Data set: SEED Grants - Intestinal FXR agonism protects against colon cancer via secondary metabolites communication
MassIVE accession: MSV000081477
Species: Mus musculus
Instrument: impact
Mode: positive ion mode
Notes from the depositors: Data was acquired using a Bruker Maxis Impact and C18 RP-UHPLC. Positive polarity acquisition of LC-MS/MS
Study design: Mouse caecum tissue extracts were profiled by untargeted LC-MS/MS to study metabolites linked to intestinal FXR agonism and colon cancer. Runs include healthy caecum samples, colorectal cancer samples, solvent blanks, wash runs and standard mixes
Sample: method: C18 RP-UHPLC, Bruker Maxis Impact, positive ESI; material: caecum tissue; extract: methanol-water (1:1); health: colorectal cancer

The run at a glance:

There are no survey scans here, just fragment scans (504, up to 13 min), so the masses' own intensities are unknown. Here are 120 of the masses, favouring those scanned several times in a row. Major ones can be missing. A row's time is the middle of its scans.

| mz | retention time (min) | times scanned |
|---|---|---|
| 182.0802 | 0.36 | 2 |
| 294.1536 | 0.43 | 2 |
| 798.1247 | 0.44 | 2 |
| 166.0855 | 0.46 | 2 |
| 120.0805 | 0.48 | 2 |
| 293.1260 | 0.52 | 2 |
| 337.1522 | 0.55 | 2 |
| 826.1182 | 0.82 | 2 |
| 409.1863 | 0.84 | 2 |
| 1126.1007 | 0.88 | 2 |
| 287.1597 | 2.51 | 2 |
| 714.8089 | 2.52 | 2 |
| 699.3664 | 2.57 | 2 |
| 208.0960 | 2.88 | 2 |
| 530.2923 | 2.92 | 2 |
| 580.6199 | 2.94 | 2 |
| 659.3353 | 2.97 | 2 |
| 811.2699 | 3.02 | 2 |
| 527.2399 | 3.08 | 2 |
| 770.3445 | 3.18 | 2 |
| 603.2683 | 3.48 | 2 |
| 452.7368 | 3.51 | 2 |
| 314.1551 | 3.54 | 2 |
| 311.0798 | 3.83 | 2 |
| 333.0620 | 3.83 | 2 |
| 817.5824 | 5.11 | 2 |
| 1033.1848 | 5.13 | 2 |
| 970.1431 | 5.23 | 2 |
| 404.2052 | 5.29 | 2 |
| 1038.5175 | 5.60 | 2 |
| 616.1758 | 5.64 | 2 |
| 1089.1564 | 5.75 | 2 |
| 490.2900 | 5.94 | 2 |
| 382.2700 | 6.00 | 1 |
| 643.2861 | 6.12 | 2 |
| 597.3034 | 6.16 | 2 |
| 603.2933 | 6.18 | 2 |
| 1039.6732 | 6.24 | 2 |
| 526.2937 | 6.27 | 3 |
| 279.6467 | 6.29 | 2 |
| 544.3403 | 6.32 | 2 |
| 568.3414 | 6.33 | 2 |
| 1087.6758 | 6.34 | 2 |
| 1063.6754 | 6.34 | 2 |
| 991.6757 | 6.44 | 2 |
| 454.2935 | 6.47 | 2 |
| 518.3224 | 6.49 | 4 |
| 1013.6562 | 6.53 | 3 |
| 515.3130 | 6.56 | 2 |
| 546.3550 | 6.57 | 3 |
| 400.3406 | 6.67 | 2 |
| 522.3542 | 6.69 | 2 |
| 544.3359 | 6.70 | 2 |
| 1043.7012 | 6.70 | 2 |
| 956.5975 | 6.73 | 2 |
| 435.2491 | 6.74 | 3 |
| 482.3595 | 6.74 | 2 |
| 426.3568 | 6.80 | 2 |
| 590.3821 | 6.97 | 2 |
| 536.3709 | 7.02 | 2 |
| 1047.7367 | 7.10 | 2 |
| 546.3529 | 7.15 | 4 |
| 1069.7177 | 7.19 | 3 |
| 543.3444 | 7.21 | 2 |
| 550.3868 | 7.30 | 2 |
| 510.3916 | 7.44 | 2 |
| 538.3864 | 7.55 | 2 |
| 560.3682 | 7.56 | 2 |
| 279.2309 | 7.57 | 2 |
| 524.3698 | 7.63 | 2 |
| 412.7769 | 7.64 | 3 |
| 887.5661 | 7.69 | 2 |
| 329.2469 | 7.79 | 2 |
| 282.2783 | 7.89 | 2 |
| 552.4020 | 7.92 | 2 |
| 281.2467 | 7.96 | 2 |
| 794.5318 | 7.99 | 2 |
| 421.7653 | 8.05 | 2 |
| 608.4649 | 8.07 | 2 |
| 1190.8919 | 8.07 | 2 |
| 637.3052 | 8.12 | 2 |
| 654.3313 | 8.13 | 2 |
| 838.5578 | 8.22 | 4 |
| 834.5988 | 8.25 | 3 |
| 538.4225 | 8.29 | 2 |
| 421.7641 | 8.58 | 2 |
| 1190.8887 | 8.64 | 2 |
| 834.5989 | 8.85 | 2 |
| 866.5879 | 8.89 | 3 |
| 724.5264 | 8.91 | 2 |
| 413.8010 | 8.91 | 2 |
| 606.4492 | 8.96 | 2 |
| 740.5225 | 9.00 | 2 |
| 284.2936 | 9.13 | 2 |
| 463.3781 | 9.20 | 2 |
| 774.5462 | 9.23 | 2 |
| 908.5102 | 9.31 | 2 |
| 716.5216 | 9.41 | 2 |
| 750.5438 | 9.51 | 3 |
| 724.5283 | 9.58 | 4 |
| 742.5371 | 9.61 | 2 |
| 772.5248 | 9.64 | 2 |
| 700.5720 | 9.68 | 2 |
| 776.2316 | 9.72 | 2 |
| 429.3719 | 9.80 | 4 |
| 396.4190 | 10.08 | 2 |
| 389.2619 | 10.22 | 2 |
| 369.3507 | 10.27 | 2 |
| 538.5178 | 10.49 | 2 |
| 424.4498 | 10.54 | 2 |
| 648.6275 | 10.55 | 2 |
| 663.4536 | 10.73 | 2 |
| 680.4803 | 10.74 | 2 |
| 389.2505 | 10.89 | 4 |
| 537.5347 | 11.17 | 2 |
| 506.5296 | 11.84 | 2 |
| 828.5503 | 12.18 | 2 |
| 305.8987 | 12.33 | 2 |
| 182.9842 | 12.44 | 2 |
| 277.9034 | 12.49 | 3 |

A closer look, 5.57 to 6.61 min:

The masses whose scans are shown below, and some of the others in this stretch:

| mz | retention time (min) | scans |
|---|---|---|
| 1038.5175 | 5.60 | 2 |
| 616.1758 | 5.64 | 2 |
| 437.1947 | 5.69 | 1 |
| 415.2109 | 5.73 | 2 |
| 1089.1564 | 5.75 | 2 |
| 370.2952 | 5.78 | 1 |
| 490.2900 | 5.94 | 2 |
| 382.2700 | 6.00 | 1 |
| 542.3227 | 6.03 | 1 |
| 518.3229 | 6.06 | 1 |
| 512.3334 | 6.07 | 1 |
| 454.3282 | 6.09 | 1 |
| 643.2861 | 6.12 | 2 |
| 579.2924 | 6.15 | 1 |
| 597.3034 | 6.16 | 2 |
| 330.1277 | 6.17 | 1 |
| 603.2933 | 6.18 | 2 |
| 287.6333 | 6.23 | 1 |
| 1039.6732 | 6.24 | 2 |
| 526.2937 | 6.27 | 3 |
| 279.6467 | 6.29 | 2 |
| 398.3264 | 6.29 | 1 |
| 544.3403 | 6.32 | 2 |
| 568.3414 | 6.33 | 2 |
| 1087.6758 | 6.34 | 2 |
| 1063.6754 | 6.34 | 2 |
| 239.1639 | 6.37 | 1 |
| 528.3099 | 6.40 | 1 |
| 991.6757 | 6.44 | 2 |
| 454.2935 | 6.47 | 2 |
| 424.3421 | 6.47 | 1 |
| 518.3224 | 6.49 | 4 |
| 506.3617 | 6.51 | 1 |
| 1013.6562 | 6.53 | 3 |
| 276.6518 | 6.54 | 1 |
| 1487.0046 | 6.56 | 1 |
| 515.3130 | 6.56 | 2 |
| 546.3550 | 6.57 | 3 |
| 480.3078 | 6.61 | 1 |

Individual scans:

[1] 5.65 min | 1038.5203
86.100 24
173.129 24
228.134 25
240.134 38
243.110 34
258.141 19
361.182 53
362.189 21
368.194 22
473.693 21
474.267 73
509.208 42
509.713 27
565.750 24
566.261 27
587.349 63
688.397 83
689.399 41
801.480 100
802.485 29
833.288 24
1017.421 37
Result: No annotation.

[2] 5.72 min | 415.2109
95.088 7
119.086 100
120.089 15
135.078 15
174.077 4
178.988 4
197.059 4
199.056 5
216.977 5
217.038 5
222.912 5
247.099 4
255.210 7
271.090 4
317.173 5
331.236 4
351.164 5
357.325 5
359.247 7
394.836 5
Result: Likely formula C24H30O6 ([M+H]+, ion C24H31O6+).
Fragment ions:
- 119.086 C9H11+
- 197.059 C13H9O2+
- 255.210 C19H27+ loss of C5H4O6
- 317.173 C19H25O4+ loss of C5H6O2
Structure candidates for C24H30O6 [M+H]+, most likely first:
- Austinoneol, C=C1C2(C)CC3=C(C)C4(C=CC(=O)OC4(C)C)CCC3(C)C1(C(=O)OC)C(=O)C2O 0.11
- not listed 0.89

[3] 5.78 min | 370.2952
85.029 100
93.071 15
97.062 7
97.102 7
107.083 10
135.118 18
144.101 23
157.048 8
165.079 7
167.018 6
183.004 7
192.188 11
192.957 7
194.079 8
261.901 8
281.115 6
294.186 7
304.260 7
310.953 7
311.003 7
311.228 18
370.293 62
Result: The ion is C21H40NO4+.
Fragment ions:
- 85.029 C4H5O2+
- 93.071 C7H9+
- 135.118 C10H15+
- 144.101 C7H14NO2+
- 370.293 C21H40NO4+ (precursor)

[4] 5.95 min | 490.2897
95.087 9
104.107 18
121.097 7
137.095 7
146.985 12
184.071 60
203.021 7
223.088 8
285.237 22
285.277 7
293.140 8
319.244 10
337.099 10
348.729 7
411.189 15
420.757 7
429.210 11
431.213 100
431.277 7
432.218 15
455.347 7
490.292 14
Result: Probably LPC 14:0, C22H46NO7P, as [M+Na]+.
Fragment ions:
- 104.107 C5H14NO+
- 137.095 C9H13O+
- 146.985 C4H4O4P+
- 285.277 C18H37O2+
- 431.213 C19H37NaO7P+ loss of C3H9N
- 490.292 C22H46NNaO7P+ (precursor)

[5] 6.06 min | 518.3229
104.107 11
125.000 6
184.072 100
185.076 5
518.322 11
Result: [M+H]+ of LPC 18:3, C26H48NO7P (rule-based lipid annotation).
Fragment ions:
- 104.107 C5H14NO+
- 125.000 C2H6O4P+
- 518.322 C26H49NO7P+ (precursor)

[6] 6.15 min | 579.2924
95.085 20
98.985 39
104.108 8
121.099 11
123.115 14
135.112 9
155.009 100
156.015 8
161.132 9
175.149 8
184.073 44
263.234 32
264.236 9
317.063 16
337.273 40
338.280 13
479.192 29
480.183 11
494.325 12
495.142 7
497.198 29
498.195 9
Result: Low-mass fragments fit 161.132 C12H17+, 135.112 C5H15N2O2+, 104.108 C5H14NO+, 95.085 C7H11+.

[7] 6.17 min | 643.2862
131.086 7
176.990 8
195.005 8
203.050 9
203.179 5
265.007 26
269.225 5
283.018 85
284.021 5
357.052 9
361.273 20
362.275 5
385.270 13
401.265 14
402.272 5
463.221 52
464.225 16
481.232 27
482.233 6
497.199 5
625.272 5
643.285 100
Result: Tentatively the lipid LPI 20:4 (C29H49O12P, [M+Na]+).
Fragment ions:
- 131.086 C10H11+
- 203.179 C15H23+
- 265.007 C6H11NaO8P+
- 283.018 C6H13NaO9P+
- 463.221 C23H37NaO6P+ loss of C6H12O6
- 481.232 C23H39NaO7P+ loss of C6H10O5
- 625.272 C29H47NaO11P+ loss of H2O
- 643.285 C29H49NaO12P+ (precursor)

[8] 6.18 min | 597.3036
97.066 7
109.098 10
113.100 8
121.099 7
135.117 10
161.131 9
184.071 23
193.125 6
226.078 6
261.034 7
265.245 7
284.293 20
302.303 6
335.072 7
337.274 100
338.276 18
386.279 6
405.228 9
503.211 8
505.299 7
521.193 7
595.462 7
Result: Tentatively the lipid LPI 18:2 (C27H49O12P, [M+H]+).
Fragment ions:
- 135.117 C10H15+
- 335.072 C9H20O11P+
- 337.274 C21H37O3+

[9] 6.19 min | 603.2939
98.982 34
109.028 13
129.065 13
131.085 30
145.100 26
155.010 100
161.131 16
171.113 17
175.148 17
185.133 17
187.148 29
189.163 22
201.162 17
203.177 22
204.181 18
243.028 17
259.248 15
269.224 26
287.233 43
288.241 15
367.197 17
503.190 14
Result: Tentative composition C29H48O11P+. This scan alone may not settle the call.
Fragment ions:
- 109.028 C6H5O2+
- 131.085 C10H11+
- 145.100 C11H13+
- 155.010 C3H8O5P+
- 161.131 C12H17+
- 175.148 C13H19+
- 185.133 C14H17+
- 187.148 C14H19+
- 189.163 C14H21+
- 201.162 C15H21+
- 243.028 C13H7O5+
- 269.224 C20H29+

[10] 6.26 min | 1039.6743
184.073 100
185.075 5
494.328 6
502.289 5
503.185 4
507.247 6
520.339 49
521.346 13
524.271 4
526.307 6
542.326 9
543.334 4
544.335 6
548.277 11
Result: Tentative composition C52H101N2O14P2+.

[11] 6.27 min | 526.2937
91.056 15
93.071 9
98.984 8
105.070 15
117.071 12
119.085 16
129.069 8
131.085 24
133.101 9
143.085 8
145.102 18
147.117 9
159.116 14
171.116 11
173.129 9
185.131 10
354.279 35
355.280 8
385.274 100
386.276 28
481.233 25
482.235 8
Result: The ion is C27H45NO7P+. Class: Glycerophospholipids.
Fragment ions:
- 98.984 H4O4P+
- 105.070 C8H9+
- 119.085 C9H11+
- 129.069 C10H9+
- 131.085 C10H11+
- 133.101 C10H13+
- 143.085 C11H11+
- 145.102 C11H13+
- 147.117 C11H15+
- 159.116 C12H15+
- 171.116 C13H15+
- 185.131 C14H17+
- 354.279 C24H36NO+ loss of C3H9O6P
- 385.274 C25H37O3+ loss of C2H8NO4P
- 481.233 C25H38O7P+ loss of C2H7N

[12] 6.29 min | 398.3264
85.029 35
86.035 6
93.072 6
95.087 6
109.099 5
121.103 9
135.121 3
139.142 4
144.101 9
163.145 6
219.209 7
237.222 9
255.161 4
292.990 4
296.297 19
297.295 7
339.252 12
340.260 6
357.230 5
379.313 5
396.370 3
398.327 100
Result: Lipid: CAR 16:1 (C23H43NO4, [M+H]+).
Fragment ions:
- 85.029 C4H5O2+
- 144.101 C7H14NO2+
- 219.209 C16H27+ loss of C7H17NO4
- 237.222 C16H29O+ loss of C7H15NO3
- 339.252 C20H35O4+ loss of C3H9N
- 398.327 C23H44NO4+ (precursor)

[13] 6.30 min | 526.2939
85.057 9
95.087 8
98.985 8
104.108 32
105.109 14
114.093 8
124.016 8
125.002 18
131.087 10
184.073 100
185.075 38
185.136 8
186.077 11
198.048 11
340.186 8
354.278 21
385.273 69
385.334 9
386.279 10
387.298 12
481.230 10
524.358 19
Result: The ion is C27H45NO7P+. Class: Glycerophospholipids. This scan alone may not settle the call.
Fragment ions:
- 98.985 H4O4P+
- 104.108 C5H14NO+
- 124.016 C2H7NO3P+
- 340.186 C14H31NO6P+ loss of C13H14O
- 385.273 C25H37O3+ loss of C2H8NO4P

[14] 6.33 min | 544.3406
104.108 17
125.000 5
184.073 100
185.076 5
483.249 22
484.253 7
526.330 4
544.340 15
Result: Probably LPC 20:4, C28H50NO7P, as [M+H]+.
Fragment ions:
- 104.108 C5H14NO+
- 125.000 C2H6O4P+
- 526.330 C28H49NO6P+ loss of H2O
- 544.340 C28H51NO7P+ (precursor)

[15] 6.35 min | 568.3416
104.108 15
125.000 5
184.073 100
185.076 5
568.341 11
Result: LPC 22:6, C30H50NO7P, [M+H]+; lysophosphatidylcholine by its class-specific fragments.
Fragment ions:
- 104.108 C5H14NO+
- 125.000 C2H6O4P+
- 568.341 C30H51NO7P+ (precursor)

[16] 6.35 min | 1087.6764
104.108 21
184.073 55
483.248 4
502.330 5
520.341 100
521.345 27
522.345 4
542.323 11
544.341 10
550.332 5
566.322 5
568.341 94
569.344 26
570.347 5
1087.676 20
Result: Appears at about the same time as scan 14, and the two masses fit one molecule, C28H50NO7P, as [M+H]+ there and [2M+H]+ here. So this ion is probably C56H101N2O14P2+.

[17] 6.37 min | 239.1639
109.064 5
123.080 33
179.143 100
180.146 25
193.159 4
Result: Likely formula C14H22O3 ([M+H]+, ion C14H23O3+).
Fragment ions:
- 109.064 C7H9O+ loss of C7H14O2
- 123.080 C8H11O+ loss of C6H12O2
- 179.143 C12H19O+ loss of C2H4O2
- 193.159 C13H21O+ loss of CH2O2
Structure candidates for C14H22O3 [M+H]+, most likely first:
- 3,4-Dimethyl-5-pentyl-2-furanpropanoic acid, CCCCCc1oc(CCC(=O)O)c(C)c1C 0.25
- not listed 0.75

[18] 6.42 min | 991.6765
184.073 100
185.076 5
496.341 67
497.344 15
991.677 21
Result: The ion is C48H101N2O14P2+.

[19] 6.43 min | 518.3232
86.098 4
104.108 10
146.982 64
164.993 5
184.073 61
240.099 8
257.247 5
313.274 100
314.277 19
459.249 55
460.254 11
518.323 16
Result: Probably LPC 16:0, C24H50NO7P, as [M+Na]+.
Fragment ions:
- 104.108 C5H14NO+
- 146.982 C2H5NaO4P+
- 164.993 C2H7NaO5P+
- 257.247 C16H33O2+
- 313.274 C19H37O3+
- 459.249 C21H41NaO7P+ loss of C3H9N
- 518.323 C24H50NNaO7P+ (precursor)

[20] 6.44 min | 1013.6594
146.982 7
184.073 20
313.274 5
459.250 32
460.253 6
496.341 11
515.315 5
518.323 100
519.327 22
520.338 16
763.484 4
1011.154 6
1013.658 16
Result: Elutes with scan 19, and together they fit one molecule, C24H50NO7P, as [M+Na]+ there and [2M+Na]+ here. So this ion is probably C48H100N2NaO14P2+.
Fragment ions:
- 146.982 C2H5NaO4P+

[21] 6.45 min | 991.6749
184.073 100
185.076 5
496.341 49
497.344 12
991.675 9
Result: Elutes with scan 19, and the two masses fit one molecule, C24H50NO7P, as [M+Na]+ there and [2M+H]+ here. So this ion is probably C48H101N2O14P2+.

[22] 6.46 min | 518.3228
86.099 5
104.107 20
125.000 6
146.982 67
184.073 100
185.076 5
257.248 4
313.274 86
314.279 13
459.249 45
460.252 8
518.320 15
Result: The ion is C24H50NNaO7P+.
Fragment ions:
- 104.107 C5H14NO+
- 146.982 C2H5NaO4P+
- 257.248 C16H33O2+
- 313.274 C19H37O3+
- 459.249 C21H41NaO7P+ loss of C3H9N
- 518.320 C24H50NNaO7P+ (precursor)

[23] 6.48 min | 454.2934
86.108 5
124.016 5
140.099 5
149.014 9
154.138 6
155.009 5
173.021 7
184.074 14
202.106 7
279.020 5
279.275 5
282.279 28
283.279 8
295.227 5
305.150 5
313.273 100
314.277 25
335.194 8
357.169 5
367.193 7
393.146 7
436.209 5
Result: The ion is C21H45NO7P+.
Fragment ions:
- 124.016 C2H7NO3P+
- 155.009 C3H8O5P+
- 173.021 C3H10O6P+
- 202.106 C9H16NO4+
- 282.279 C18H36NO+ loss of C3H9O6P
- 295.227 C18H31O3+
- 313.273 C19H37O3+ loss of C2H8NO4P

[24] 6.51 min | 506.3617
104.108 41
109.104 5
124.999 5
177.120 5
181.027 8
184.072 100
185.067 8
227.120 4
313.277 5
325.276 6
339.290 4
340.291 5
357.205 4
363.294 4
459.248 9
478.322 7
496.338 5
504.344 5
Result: Tentatively the lipid LPC O-18:2 (C26H52NO6P, [M+H]+).
Fragment ions:
- 104.108 C5H14NO+
- 124.999 C2H6O4P+
- 339.290 C21H39O3+ loss of C5H14NO3P

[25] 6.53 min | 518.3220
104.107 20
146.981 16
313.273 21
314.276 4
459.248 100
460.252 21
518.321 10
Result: Level 3: C24H50NO7P | [M+Na]+ | LPC 16:0 or isomer.
Fragment ions:
- 104.107 C5H14NO+
- 146.981 C2H5NaO4P+
- 313.273 C19H37O3+
- 459.248 C21H41NaO7P+ loss of C3H9N
- 518.321 C24H50NNaO7P+ (precursor)

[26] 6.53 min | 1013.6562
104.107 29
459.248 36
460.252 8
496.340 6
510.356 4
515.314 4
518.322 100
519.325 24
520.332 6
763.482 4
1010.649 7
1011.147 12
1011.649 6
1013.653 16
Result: Comes out with scan 19, and together they fit one molecule, C24H50NO7P, as [M+Na]+ there and [2M+Na]+ here. So this ion is probably C48H100N2NaO14P2+.
Fragment ions:
- 104.107 C5H14NO+

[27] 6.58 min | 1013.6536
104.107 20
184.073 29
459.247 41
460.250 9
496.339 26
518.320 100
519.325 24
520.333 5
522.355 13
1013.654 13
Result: Comes out with scan 19, and the two masses fit one molecule, C24H50NO7P, as [M+Na]+ there and [2M+Na]+ here. The ion is then C48H100N2NaO14P2+.
Fragment ions:
- 104.107 C5H14NO+
- 1013.654 C48H100N2NaO14P2+ (precursor)

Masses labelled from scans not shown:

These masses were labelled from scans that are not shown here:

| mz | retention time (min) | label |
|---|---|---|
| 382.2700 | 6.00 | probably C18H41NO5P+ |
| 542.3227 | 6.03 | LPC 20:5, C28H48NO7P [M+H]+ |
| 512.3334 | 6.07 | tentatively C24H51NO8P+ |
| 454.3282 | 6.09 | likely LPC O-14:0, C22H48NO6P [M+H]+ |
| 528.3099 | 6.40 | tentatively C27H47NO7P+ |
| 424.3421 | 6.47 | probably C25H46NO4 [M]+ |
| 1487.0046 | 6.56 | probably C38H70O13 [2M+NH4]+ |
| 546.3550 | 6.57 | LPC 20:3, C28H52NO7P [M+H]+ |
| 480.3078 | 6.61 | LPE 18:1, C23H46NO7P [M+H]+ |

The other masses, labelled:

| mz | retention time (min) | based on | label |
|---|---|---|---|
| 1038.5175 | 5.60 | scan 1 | no label |
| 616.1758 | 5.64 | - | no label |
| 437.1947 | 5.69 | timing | probably [M+Na]+ of the molecule that gives 415.2109 (C24H30O6) |
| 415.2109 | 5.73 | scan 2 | probably C24H30O6 [M+H]+ |
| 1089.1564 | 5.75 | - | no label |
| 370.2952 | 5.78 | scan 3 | C21H40NO4+ |
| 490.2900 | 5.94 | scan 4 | likely LPC 14:0, C22H46NO7P [M+Na]+ |
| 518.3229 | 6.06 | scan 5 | LPC 18:3, C26H48NO7P [M+H]+ |
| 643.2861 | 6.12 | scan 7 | tentatively LPI 20:4, C29H49O12P [M+Na]+ |
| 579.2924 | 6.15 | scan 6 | no label |
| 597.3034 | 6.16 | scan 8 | tentatively LPI 18:2, C27H49O12P [M+H]+ |
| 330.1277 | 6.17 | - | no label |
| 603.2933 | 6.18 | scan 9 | tentatively C29H48O11P+ |
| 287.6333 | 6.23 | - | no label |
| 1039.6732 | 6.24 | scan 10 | tentatively C52H101N2O14P2+ |
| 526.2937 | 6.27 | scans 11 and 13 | C27H45NO7P+ |
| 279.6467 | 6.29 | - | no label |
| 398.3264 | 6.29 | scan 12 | CAR 16:1, C23H43NO4 [M+H]+ |
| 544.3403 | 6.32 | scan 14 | likely LPC 20:4, C28H50NO7P [M+H]+ |
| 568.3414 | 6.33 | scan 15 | LPC 22:6, C30H50NO7P [M+H]+ |
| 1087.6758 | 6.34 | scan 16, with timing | probably [2M+H]+ of the molecule that gives 544.3403 (likely LPC 20:4) |
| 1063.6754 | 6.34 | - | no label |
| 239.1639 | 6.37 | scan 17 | probably C14H22O3 [M+H]+ |
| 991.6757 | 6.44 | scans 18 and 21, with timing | probably [2M+H]+ of the molecule that gives 518.3224 (likely LPC 16:0) |
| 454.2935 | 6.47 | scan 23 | C21H45NO7P+ |
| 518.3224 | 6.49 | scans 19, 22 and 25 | likely LPC 16:0, C24H50NO7P [M+Na]+ |
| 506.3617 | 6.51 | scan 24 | tentatively LPC O-18:2, C26H52NO6P [M+H]+ |
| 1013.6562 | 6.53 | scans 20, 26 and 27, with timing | probably [2M+Na]+ of the molecule that gives 518.3224 (likely LPC 16:0) |
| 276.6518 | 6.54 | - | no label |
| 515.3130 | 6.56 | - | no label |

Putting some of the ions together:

- At 5.73 min, 2 masses probably come from one molecule, C24H30O6: 415.2109 [M+H]+ and 437.1947 [M+Na]+.
- At 6.32 min, 2 masses probably come from one molecule, likely LPC 20:4 (C28H50NO7P): 544.3403 [M+H]+ and 1087.6758 [2M+H]+.
- At 6.49 min, 3 masses probably come from one molecule, likely LPC 16:0 (C24H50NO7P): 518.3224 [M+Na]+, 991.6757 [2M+H]+ and 1013.6562 [2M+Na]+.